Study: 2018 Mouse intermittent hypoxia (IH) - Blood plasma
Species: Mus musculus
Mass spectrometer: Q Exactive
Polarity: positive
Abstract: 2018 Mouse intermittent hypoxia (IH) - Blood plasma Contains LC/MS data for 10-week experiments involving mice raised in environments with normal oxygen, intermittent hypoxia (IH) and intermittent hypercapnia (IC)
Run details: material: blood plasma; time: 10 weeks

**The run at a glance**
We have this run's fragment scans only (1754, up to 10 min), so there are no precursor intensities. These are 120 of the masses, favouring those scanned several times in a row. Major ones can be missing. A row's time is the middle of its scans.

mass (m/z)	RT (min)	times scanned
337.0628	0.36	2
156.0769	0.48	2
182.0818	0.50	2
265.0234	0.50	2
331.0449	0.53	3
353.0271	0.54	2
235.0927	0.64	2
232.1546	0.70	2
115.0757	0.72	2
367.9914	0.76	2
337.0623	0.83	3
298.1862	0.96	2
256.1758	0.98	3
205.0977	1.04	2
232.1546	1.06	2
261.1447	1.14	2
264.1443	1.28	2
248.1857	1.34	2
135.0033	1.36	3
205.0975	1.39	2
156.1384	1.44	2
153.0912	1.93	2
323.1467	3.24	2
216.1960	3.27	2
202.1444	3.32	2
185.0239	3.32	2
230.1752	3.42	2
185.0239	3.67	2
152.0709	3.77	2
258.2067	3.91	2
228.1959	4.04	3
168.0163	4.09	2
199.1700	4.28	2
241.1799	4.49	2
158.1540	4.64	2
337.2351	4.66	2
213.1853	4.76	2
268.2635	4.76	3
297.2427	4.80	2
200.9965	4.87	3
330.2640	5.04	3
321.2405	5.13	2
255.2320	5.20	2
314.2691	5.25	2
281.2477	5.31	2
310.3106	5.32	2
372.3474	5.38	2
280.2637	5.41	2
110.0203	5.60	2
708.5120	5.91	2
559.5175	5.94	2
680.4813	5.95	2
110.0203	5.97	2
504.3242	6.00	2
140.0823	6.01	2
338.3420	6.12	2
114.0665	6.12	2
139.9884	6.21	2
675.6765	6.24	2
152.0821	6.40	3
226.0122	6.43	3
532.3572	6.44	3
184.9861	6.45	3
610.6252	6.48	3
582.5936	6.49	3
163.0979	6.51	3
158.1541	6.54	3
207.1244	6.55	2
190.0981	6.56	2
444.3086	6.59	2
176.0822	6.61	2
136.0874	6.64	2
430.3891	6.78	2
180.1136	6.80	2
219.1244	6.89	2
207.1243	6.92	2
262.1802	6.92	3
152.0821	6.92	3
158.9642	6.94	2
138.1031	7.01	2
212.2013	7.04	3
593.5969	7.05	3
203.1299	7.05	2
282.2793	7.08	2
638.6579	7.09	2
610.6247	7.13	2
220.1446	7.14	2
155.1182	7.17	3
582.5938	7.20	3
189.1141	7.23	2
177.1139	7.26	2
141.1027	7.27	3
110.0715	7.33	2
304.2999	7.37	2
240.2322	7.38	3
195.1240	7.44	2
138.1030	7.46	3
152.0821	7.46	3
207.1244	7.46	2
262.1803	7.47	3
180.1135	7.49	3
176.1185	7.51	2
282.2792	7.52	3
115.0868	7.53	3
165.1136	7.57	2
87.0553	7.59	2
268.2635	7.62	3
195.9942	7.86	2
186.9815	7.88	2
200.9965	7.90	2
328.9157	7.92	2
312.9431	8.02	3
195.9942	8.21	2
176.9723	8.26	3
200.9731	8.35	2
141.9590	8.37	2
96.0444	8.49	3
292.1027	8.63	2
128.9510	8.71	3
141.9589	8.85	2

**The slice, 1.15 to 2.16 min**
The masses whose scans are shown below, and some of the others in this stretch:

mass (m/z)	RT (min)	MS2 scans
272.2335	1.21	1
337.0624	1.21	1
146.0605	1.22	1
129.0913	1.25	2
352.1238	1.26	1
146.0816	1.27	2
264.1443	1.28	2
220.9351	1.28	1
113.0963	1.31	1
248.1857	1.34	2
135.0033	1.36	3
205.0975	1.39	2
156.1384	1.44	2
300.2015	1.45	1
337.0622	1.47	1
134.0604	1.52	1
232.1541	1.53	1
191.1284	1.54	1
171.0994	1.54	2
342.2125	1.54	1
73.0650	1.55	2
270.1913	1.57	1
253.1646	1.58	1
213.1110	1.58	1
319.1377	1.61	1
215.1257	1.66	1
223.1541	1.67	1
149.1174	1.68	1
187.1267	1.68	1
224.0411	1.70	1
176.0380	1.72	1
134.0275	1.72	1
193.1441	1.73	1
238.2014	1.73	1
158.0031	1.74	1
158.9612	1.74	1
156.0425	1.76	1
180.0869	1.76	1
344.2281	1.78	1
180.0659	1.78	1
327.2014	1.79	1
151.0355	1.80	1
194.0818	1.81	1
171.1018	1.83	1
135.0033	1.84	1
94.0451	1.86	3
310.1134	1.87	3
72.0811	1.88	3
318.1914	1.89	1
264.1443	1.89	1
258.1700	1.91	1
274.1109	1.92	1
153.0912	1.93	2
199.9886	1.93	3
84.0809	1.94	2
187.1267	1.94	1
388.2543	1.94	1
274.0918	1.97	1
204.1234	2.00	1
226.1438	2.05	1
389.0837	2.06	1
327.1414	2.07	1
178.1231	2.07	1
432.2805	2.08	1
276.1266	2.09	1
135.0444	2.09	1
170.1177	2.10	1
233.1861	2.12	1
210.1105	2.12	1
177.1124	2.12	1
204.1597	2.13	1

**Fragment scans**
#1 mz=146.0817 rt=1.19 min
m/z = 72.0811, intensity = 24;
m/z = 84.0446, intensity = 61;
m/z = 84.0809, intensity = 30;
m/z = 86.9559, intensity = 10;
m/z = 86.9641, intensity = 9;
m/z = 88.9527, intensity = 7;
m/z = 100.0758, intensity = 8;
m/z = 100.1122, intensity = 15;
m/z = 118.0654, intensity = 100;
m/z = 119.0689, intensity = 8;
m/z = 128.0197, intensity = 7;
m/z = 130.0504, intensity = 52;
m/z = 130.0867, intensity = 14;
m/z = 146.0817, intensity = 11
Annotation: C6H12NO3+; most likely C6H11NO3 as [M+H]+. No structure assigned.
Annotated peaks: 72.0811 C4H10N+ loss of C2H2O3; 84.0446 C4H6NO+ loss of C2H6O2; 84.0809 C5H10N+ loss of CH2O3; 100.0758 C5H10NO+ loss of CH2O2; 130.0504 C5H8NO3+ loss of CH4; 146.0817 precursor

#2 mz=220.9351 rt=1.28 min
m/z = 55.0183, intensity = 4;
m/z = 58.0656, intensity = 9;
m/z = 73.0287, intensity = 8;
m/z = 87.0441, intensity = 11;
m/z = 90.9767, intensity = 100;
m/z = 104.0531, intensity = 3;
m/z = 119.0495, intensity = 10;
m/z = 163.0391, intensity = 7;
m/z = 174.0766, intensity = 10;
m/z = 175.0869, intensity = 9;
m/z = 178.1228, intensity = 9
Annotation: No annotation.

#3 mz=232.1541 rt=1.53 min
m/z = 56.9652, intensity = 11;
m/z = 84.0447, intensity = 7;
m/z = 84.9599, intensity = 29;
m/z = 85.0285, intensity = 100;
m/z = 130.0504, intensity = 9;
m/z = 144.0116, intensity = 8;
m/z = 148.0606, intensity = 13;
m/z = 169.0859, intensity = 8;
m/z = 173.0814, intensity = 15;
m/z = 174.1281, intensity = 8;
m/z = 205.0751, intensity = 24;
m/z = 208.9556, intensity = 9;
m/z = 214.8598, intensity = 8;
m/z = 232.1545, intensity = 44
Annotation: Composition C11H22NO4+; not identified further. A better scan would help confirm this.
Annotated peaks: 84.0447 C4H6NO+; 85.0285 C4H5O2+; 130.0504 C5H8NO3+; 148.0606 C5H10NO4+ loss of C6H12; 169.0859 C9H13O3+; 173.0814 C8H13O4+ loss of C3H9N; 232.1545 precursor

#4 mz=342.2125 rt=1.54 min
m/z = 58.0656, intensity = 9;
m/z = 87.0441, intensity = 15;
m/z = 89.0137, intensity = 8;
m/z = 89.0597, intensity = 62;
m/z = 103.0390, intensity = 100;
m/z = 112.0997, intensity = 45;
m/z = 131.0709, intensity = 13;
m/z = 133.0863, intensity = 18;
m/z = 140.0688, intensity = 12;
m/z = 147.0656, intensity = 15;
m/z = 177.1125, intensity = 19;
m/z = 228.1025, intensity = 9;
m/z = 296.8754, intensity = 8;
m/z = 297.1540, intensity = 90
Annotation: C14H32NO8+; most likely C14H28O8 as [M+NH4]+. No structure assigned.
Annotated peaks: 87.0441 C4H7O2+; 89.0597 C4H9O2+; 103.0390 C4H7O3+; 131.0709 C6H11O3+; 133.0863 C6H13O3+; 147.0656 C6H11O4+; 177.1125 C8H17O4+; 297.1540 C12H25O8+ loss of C2H7N
Chance of each structure for C14H28O8 [M+NH4]+: CCOC(=O)COCCOCCOCCOCCOCCO: 0.18; something else: 0.82

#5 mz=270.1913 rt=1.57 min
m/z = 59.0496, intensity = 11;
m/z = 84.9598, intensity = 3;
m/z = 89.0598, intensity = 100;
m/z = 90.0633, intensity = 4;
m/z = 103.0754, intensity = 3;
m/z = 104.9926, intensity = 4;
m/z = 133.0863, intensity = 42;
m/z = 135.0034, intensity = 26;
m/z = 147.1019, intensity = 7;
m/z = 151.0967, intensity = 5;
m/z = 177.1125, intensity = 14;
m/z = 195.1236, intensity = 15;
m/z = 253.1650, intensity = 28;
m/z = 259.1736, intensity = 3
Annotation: C11H28NO6+; most likely C11H24O6 as [M+NH4]+. No structure assigned.
Annotated peaks: 59.0496 C3H7O+; 89.0598 C4H9O2+; 133.0863 C6H13O3+; 147.1019 C7H15O3+; 151.0967 C6H15O4+; 177.1125 C8H17O4+; 195.1236 C8H19O5+ loss of C3H9NO; 253.1650 C11H25O6+ loss of NH3
Chance of each structure for C11H24O6 [M+NH4]+: CC(CO)OCCOCCOCCOCCO (in silico): 0.10; CC(O)COCCOCCOCCOCCO: 0.10; 2,5,8,11,14-Pentaoxahexadecan-16-ol, COCCOCCOCCOCCOCCO: 0.07; something else: 0.73

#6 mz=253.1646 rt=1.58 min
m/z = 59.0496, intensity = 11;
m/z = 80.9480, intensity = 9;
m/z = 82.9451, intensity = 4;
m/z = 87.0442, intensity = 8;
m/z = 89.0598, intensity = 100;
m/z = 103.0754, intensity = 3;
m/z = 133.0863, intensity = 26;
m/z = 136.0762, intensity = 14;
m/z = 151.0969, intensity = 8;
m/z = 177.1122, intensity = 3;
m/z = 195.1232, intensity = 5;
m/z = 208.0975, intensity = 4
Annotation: Comes out with scan 5, and together they fit one molecule, C11H24O6, as [M+NH4]+ there and [M+H]+ here. The ion is then C11H25O6+.
Annotated peaks: 59.0496 C3H7O+; 87.0442 C4H7O2+; 89.0598 C4H9O2+; 103.0754 C5H11O2+; 133.0863 C6H13O3+; 151.0969 C6H15O4+; 177.1122 C8H17O4+ loss of C3H8O2; 195.1232 C8H19O5+ loss of C3H6O

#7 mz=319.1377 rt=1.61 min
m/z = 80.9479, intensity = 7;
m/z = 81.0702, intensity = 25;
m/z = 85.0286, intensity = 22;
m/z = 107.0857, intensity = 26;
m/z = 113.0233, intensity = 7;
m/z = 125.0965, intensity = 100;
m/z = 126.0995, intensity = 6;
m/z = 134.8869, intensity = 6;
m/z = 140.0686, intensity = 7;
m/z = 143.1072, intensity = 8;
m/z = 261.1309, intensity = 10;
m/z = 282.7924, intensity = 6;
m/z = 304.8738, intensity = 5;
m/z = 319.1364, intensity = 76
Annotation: Fragments with one fitting formula: 143.1072 C8H15O2+, 125.0965 C8H13O+, 113.0233 C5H5O3+, 107.0857 C8H11+, 85.0286 C4H5O2+, 81.0702 C6H9+.

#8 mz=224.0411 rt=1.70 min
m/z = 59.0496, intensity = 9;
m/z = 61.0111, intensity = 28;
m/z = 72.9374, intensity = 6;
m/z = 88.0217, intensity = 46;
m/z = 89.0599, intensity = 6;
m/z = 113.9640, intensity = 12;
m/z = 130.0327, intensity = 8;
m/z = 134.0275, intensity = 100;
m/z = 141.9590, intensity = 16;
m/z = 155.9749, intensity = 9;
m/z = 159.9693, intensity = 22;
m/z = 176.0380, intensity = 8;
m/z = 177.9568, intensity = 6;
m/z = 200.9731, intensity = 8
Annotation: C7H14NO3S2+; most likely C7H13NO3S2 as [M+H]+. No structure assigned. Class: Carboxylic acids and derivatives.
Annotated peaks: 59.0496 C3H7O+; 61.0111 C2H5S+; 88.0217 C3H6NS+; 89.0599 C4H9O2+; 113.9640 C3NO2S+; 130.0327 C5H8NOS+ loss of C2H6O2S; 134.0275 C4H8NO2S+ loss of C3H6OS; 176.0380 C6H10NO3S+ loss of CH4S
Chance of each structure for C7H13NO3S2 [M+H]+: 2-acetamido-3-(methylsulfanylmethylsulfanyl)propanoic acid, CSCSCC(NC(C)=O)C(=O)O: 0.41; 2-acetamido-4-(methyldisulfanyl)butanoic acid, CSSCCC(NC(C)=O)C(=O)O: 0.04; something else: 0.55

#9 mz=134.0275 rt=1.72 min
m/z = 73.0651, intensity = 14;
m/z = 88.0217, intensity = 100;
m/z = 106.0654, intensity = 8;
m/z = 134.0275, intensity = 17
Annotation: Composition C4H8NO2S+; not identified further. May be an in-source fragment.
Annotated peaks: 88.0217 C3H6NS+ loss of CH2O2; 134.0275 precursor

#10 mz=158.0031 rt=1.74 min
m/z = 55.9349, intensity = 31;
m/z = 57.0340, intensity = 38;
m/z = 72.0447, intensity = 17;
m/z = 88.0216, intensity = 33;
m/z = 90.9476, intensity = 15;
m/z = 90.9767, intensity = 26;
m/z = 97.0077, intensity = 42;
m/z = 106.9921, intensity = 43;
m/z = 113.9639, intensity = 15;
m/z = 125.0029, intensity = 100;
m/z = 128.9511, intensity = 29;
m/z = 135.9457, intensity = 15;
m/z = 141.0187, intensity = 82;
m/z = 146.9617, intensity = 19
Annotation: Not annotated.

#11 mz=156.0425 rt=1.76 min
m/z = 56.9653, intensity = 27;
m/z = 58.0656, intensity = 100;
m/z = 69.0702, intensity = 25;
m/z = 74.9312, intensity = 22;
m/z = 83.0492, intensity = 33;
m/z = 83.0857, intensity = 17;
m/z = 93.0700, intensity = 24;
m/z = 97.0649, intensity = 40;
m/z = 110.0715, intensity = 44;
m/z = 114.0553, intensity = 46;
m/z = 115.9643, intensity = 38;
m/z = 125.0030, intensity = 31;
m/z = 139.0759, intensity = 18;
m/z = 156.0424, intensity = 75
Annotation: Precursor loses H3PO4 to 58.0656. Fragments with one fitting formula: 83.0492 C5H7O+, 58.0656 C3H8N+.

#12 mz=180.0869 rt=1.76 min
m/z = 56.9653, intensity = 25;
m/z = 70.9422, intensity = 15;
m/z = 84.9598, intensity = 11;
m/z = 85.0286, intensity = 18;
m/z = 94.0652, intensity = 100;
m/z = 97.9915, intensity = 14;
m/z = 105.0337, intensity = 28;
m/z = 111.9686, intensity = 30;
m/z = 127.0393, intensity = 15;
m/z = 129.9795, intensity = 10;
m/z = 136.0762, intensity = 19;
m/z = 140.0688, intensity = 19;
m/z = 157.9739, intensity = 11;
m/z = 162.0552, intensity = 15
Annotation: Ion formula probably C6H14NO5+.

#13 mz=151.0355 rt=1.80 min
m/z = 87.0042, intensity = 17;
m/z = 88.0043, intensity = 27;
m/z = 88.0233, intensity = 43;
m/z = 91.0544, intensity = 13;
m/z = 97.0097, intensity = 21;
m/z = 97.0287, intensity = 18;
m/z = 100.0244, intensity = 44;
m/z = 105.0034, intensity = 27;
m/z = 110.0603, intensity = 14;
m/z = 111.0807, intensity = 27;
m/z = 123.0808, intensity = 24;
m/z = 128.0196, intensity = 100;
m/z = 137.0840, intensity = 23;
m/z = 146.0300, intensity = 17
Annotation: Fragments with one fitting formula: 97.0287 C5H5O2+.

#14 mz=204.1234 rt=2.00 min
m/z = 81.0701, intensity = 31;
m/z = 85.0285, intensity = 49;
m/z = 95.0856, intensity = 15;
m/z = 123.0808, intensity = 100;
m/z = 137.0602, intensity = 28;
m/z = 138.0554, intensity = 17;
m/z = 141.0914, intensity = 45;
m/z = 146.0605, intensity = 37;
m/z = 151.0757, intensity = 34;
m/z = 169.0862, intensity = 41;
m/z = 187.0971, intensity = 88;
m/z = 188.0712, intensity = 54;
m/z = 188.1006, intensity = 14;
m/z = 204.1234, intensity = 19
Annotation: Composition C9H18NO4+; not identified further.
Annotated peaks: 81.0701 C6H9+; 85.0285 C4H5O2+; 95.0856 C7H11+; 123.0808 C8H11O+; 137.0602 C8H9O2+; 141.0914 C8H13O2+ loss of CH5NO2; 151.0757 C9H11O2+ loss of 2 H2O + NH3; 169.0862 C9H13O3+ loss of H2O + NH3; 187.0971 C9H15O4+ loss of NH3; 204.1234 precursor

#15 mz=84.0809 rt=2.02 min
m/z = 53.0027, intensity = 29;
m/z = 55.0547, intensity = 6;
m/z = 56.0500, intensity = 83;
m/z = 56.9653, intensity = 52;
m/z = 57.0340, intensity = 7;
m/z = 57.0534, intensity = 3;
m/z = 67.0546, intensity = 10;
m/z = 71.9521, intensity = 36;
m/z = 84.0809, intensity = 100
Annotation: Composition C5H10N+; not identified further.

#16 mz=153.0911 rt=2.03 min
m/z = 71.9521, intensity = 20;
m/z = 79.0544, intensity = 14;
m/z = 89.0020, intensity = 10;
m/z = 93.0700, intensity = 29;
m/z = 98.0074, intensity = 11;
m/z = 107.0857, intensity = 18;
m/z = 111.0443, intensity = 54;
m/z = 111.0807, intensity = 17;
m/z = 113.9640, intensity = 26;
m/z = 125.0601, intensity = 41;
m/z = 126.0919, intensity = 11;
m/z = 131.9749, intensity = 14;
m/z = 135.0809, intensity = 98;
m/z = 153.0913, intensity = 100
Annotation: Composition C9H13O2+; not identified further.
Annotated peaks: 79.0544 C6H7+ loss of C3H6O2; 93.0700 C7H9+ loss of C2H4O2; 107.0857 C8H11+ loss of CH2O2; 111.0443 C6H7O2+ loss of C3H6; 111.0807 C7H11O+ loss of C2H2O; 125.0601 C7H9O2+ loss of C2H4; 135.0809 C9H11O+ loss of H2O; 153.0913 precursor

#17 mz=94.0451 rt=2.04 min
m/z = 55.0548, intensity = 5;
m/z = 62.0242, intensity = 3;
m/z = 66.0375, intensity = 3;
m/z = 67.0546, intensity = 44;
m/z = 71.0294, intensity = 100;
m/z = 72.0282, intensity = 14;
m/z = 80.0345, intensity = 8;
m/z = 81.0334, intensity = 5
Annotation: Unknown.

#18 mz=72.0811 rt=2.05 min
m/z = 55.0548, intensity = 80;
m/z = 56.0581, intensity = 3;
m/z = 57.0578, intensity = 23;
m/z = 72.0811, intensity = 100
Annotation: Ion formula probably C4H10N+.
Annotated peaks: 55.0548 C4H7+ loss of NH3; 72.0811 precursor

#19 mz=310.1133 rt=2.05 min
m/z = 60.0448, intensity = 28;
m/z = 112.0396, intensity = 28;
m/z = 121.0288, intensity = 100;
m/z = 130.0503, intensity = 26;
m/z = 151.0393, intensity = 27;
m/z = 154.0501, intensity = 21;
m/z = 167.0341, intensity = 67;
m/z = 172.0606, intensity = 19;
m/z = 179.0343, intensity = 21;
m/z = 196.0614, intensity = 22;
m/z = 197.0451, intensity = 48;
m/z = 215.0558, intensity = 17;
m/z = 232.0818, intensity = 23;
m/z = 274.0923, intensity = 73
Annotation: C11H19NO9, seen as [M+H]+. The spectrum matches N-acetylneuraminate, CC(O)=NC1C(O)CC(O)(C(=O)O)OC1C(O)C(O)CO (MSI level 2). Alternative with the same formula: Aceneuramic acid (CC(=O)NC(C(O)CC(=O)C(=O)O)C(O)C(O)C(O)CO).
Annotated peaks: 60.0448 C2H6NO+; 112.0396 C5H6NO2+; 121.0288 C7H5O2+; 130.0503 C5H8NO3+; 151.0393 C8H7O3+; 154.0501 C7H8NO3+; 167.0341 C8H7O4+; 172.0606 C7H10NO4+; 179.0343 C9H7O4+; 196.0614 C9H10NO4+; 197.0451 C9H9O5+; 215.0558 C9H11O6+; 232.0818 C9H14NO6+ loss of C2H6O3; 274.0923 C11H16NO7+ loss of 2 H2O

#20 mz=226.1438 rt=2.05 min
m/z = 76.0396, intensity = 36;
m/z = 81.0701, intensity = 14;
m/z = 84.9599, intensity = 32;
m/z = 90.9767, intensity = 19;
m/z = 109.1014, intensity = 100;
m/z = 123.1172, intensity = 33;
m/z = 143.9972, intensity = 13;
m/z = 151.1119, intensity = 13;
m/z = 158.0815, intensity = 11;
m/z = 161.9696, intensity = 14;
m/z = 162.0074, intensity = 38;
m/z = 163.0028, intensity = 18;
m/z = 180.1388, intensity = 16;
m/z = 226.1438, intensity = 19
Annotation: C12H20NO3+; most likely C12H19NO3 as [M+H]+. No structure assigned.
Annotated peaks: 76.0396 C2H6NO2+; 81.0701 C6H9+; 109.1014 C8H13+; 123.1172 C9H15+; 151.1119 C10H15O+ loss of C2H5NO2; 158.0815 C7H12NO3+ loss of C5H8; 180.1388 C11H18NO+ loss of CH2O2; 226.1438 precursor

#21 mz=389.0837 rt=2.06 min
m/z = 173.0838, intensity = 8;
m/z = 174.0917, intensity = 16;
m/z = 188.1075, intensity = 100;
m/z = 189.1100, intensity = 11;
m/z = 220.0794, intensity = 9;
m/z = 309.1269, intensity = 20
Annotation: Precursor loses SO3 to 309.1269. Formula candidates: C15H21N2O6S2+, score 0.32.

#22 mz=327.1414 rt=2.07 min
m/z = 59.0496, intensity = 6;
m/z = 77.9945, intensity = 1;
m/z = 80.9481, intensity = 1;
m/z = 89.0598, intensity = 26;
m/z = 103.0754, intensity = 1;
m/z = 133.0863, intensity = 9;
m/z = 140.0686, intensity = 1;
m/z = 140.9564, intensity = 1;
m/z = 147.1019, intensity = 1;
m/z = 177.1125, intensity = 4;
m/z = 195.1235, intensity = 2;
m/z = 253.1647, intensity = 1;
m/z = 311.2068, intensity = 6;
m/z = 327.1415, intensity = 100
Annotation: C14H24NaO7+; most likely C14H24O7 as [M+Na]+. No structure assigned. This ion alone may not settle the call.
Annotated peaks: 59.0496 C3H7O+; 89.0598 C4H9O2+; 103.0754 C5H11O2+; 133.0863 C6H13O3+; 147.1019 C7H15O3+; 177.1125 C8H17O4+; 195.1235 C8H19O5+; 327.1415 precursor

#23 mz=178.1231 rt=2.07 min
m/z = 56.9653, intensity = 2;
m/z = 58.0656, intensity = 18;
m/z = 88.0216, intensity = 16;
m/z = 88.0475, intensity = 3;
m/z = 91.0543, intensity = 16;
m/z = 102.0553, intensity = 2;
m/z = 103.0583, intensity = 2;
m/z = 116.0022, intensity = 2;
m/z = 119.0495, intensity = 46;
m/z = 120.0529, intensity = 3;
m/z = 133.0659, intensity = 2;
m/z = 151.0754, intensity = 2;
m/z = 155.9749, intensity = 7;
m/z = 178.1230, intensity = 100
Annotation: Composition C11H16NO+; not identified further.
Annotated peaks: 58.0656 C3H8N+; 91.0543 C7H7+ loss of C4H9NO; 119.0495 C8H7O+ loss of C3H9N; 133.0659 C9H9O+ loss of C2H7N; 178.1230 precursor
Chance of each structure for C11H16NO [M]+: trimethyl(phenacyl)azanium, C[N+](C)(C)CC(=O)c1ccccc1: 0.40; (2-formylphenyl)methyl-trimethylazanium, C[N+](C)(C)Cc1ccccc1C=O: 0.14; (3-formylphenyl)methyl-trimethylazanium, C[N+](C)(C)Cc1cccc(C=O)c1: 0.10; (4-formylphenyl)methyl-trimethylazanium, C[N+](C)(C)Cc1ccc(C=O)cc1: 0.03; something else: 0.33

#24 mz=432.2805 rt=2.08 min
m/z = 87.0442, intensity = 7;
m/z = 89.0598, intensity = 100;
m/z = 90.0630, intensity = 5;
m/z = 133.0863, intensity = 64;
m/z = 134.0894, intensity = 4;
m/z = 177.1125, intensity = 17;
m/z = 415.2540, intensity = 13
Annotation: [M+NH4]+ of C18H38O10, probably Nonaethylene glycol, OCCOCCOCCOCCOCCOCCOCCOCCOCCO.
Annotated peaks: 87.0442 C4H7O2+; 89.0598 C4H9O2+; 133.0863 C6H13O3+; 177.1125 C8H17O4+; 415.2540 C18H39O10+ loss of NH3
Chance of each structure for C18H38O10 [M+NH4]+: Nonaethylene glycol, OCCOCCOCCOCCOCCOCCOCCOCCOCCO: 0.88; something else: 0.12

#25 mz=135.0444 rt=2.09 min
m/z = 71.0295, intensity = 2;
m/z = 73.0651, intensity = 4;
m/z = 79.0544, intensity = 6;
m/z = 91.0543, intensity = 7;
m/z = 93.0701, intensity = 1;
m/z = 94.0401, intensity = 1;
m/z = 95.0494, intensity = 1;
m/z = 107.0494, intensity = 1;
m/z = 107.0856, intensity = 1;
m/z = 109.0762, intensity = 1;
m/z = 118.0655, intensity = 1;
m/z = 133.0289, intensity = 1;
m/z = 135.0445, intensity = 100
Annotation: Tentatively Phthalide, O=C1OCc2ccccc21 (C8H6O2, [M+H]+).
Annotated peaks: 79.0544 C6H7+ loss of C2O2; 91.0543 C7H7+ loss of CO2; 107.0494 C7H7O+ loss of CO; 135.0445 precursor
Chance of each structure for C8H6O2 [M+H]+: Phthalide, O=C1OCc2ccccc21: 0.54; Phthalaldehyde, O=Cc1ccccc1C=O: 0.08; something else: 0.38

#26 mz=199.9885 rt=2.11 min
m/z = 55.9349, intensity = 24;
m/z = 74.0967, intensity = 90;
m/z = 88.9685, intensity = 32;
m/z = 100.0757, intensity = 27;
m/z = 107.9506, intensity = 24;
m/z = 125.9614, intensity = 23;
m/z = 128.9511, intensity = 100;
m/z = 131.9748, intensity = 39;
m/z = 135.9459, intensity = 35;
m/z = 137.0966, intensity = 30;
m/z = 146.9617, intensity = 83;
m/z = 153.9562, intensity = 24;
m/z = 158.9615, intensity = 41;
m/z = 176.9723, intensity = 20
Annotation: Reads as inorganic or metal-containing ion.

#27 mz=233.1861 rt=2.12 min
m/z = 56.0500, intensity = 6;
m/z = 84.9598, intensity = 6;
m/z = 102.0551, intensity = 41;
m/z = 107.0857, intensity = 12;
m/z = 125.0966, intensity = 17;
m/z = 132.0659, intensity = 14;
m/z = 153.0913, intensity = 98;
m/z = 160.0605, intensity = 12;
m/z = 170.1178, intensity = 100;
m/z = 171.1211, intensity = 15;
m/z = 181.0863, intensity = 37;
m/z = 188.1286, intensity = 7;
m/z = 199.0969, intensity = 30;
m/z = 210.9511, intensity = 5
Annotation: Composition C11H25N2O3+; not identified further. This ion alone may not settle the call. Some main peaks are unassigned, so the spectrum may be mixed.

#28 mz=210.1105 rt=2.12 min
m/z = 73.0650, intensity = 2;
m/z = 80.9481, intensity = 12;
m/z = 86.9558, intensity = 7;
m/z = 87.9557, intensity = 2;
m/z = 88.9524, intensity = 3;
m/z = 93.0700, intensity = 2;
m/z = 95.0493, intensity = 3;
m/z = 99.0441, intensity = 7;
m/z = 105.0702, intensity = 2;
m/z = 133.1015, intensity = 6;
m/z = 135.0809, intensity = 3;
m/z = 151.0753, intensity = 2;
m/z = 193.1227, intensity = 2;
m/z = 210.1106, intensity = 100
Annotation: Ion formula probably C9H17NNaO3+. This ion alone may not settle the call.

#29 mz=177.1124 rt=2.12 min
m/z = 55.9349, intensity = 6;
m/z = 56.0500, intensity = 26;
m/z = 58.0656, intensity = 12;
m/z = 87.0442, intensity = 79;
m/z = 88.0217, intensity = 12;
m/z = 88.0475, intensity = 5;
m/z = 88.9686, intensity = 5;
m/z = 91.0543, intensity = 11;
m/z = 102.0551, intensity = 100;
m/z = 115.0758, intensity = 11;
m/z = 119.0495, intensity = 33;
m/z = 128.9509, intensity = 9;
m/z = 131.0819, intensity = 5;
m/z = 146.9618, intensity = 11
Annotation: C8H17O4+; most likely C8H16O4 as [M+H]+. No structure assigned. Some main peaks are unassigned, so the spectrum may be mixed.

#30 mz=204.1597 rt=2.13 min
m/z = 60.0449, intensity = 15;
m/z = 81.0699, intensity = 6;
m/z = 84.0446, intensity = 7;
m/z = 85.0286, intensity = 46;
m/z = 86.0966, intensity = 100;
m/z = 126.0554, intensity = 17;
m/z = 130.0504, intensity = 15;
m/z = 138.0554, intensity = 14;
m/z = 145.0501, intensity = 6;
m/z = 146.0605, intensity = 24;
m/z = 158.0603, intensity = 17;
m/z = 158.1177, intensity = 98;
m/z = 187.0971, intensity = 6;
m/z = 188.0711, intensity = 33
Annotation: Ion formula probably C10H22NO3+. This ion alone may not settle the call.
Annotated peaks: 60.0449 C2H6NO+; 81.0699 C6H9+; 84.0446 C4H6NO+; 85.0286 C4H5O2+; 86.0966 C5H12N+; 158.1177 C8H16NO2+ loss of C2H6O

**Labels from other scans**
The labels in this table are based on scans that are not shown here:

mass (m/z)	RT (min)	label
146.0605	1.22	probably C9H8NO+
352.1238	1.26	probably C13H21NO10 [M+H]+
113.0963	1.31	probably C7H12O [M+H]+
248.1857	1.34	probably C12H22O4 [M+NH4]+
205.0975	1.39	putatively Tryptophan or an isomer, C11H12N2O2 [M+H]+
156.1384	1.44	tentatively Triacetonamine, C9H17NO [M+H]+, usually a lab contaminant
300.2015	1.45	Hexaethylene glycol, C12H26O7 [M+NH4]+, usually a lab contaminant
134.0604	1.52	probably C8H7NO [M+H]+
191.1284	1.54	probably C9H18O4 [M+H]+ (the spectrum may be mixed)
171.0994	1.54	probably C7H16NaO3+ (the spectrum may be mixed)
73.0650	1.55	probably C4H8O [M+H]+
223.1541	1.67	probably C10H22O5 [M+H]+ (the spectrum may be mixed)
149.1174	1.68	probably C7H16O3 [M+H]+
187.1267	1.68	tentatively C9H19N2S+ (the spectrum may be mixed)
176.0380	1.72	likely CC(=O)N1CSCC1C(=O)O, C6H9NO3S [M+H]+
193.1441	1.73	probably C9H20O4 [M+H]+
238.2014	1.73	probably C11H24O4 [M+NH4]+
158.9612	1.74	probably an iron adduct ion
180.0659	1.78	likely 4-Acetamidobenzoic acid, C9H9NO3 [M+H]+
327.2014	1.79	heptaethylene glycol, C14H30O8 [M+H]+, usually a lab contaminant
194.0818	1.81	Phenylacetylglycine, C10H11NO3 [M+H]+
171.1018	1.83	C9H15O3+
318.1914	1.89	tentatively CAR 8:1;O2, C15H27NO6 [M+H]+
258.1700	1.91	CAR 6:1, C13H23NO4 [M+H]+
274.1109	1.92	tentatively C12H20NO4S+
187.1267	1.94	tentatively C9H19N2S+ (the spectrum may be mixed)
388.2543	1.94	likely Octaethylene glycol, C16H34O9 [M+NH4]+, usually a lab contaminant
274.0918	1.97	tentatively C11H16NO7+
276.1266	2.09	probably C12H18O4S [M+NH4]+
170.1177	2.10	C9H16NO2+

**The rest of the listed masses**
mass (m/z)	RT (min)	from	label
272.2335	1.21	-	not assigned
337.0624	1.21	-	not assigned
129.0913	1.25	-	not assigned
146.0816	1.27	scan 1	probably C6H11NO3 [M+H]+
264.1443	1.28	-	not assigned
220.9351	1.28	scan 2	not assigned
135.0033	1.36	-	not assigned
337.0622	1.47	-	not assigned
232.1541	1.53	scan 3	probably C11H22NO4+
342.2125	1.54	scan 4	probably C14H28O8 [M+NH4]+
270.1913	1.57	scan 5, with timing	probably [M+NH4]+ of the molecule that gives 253.1646 (C11H24O6)
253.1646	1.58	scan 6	probably C11H24O6 [M+H]+
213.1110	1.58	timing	probably [M+Na]+ of the molecule that gives 191.1284 (C9H18O4)
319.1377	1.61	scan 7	not assigned
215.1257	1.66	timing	probably [M+Na]+ of the molecule that gives 193.1441 (C9H20O4)
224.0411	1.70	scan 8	probably C7H13NO3S2 [M+H]+
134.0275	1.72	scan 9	probably C4H8NO2S+
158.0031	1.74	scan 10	not assigned
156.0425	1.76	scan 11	not assigned
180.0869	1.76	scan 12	tentatively C6H14NO5+
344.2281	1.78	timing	probably [M+NH4]+ of the molecule that gives 327.2014 (heptaethylene glycol), usually a lab contaminant
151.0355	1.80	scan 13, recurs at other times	not assigned (perhaps background, or a peak's tail)
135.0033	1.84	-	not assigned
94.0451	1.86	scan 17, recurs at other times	not assigned (perhaps background, or a peak's tail)
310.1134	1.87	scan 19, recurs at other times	putatively N-acetylneuraminate or an isomer, C11H19NO9 [M+H]+ (perhaps background, or a peak's tail)
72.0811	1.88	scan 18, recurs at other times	tentatively C4H10N+ (perhaps background, or a peak's tail)
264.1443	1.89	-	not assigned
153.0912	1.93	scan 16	C9H13O2+
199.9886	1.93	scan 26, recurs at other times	probably an inorganic or metal-containing ion (perhaps background, or a peak's tail)
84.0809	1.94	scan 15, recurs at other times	probably C5H10N+ (perhaps background, or a peak's tail)
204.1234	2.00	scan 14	C9H18NO4+
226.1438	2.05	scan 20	probably C12H19NO3 [M+H]+
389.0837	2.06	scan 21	not assigned
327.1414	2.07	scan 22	probably C14H24O7 [M+Na]+
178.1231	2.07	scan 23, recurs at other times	C11H16NO+ (perhaps background, or a peak's tail)
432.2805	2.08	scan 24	likely Nonaethylene glycol, C18H38O10 [M+NH4]+, usually a lab contaminant
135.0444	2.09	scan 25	tentatively Phthalide, C8H6O2 [M+H]+
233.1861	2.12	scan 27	probably C11H25N2O3+ (the spectrum may be mixed)
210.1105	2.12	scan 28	tentatively C9H17NNaO3+
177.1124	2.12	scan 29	probably C8H16O4 [M+H]+ (the spectrum may be mixed)
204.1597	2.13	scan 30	tentatively C10H22NO3+

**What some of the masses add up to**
- At 1.54 min, 2 masses probably come from one molecule, C9H18O4: 191.1284 [M+H]+ and 213.1110 [M+Na]+.
- At 1.58 min, 2 masses probably come from one molecule, C11H24O6: 253.1646 [M+H]+ and 270.1913 [M+NH4]+.
- At 1.73 min, 2 masses probably come from one molecule, C9H20O4: 193.1441 [M+H]+ and 215.1257 [M+Na]+.
- At 1.79 min, 2 masses probably come from one molecule, heptaethylene glycol (C14H30O8), usually a lab contaminant: 327.2014 [M+H]+ and 344.2281 [M+NH4]+.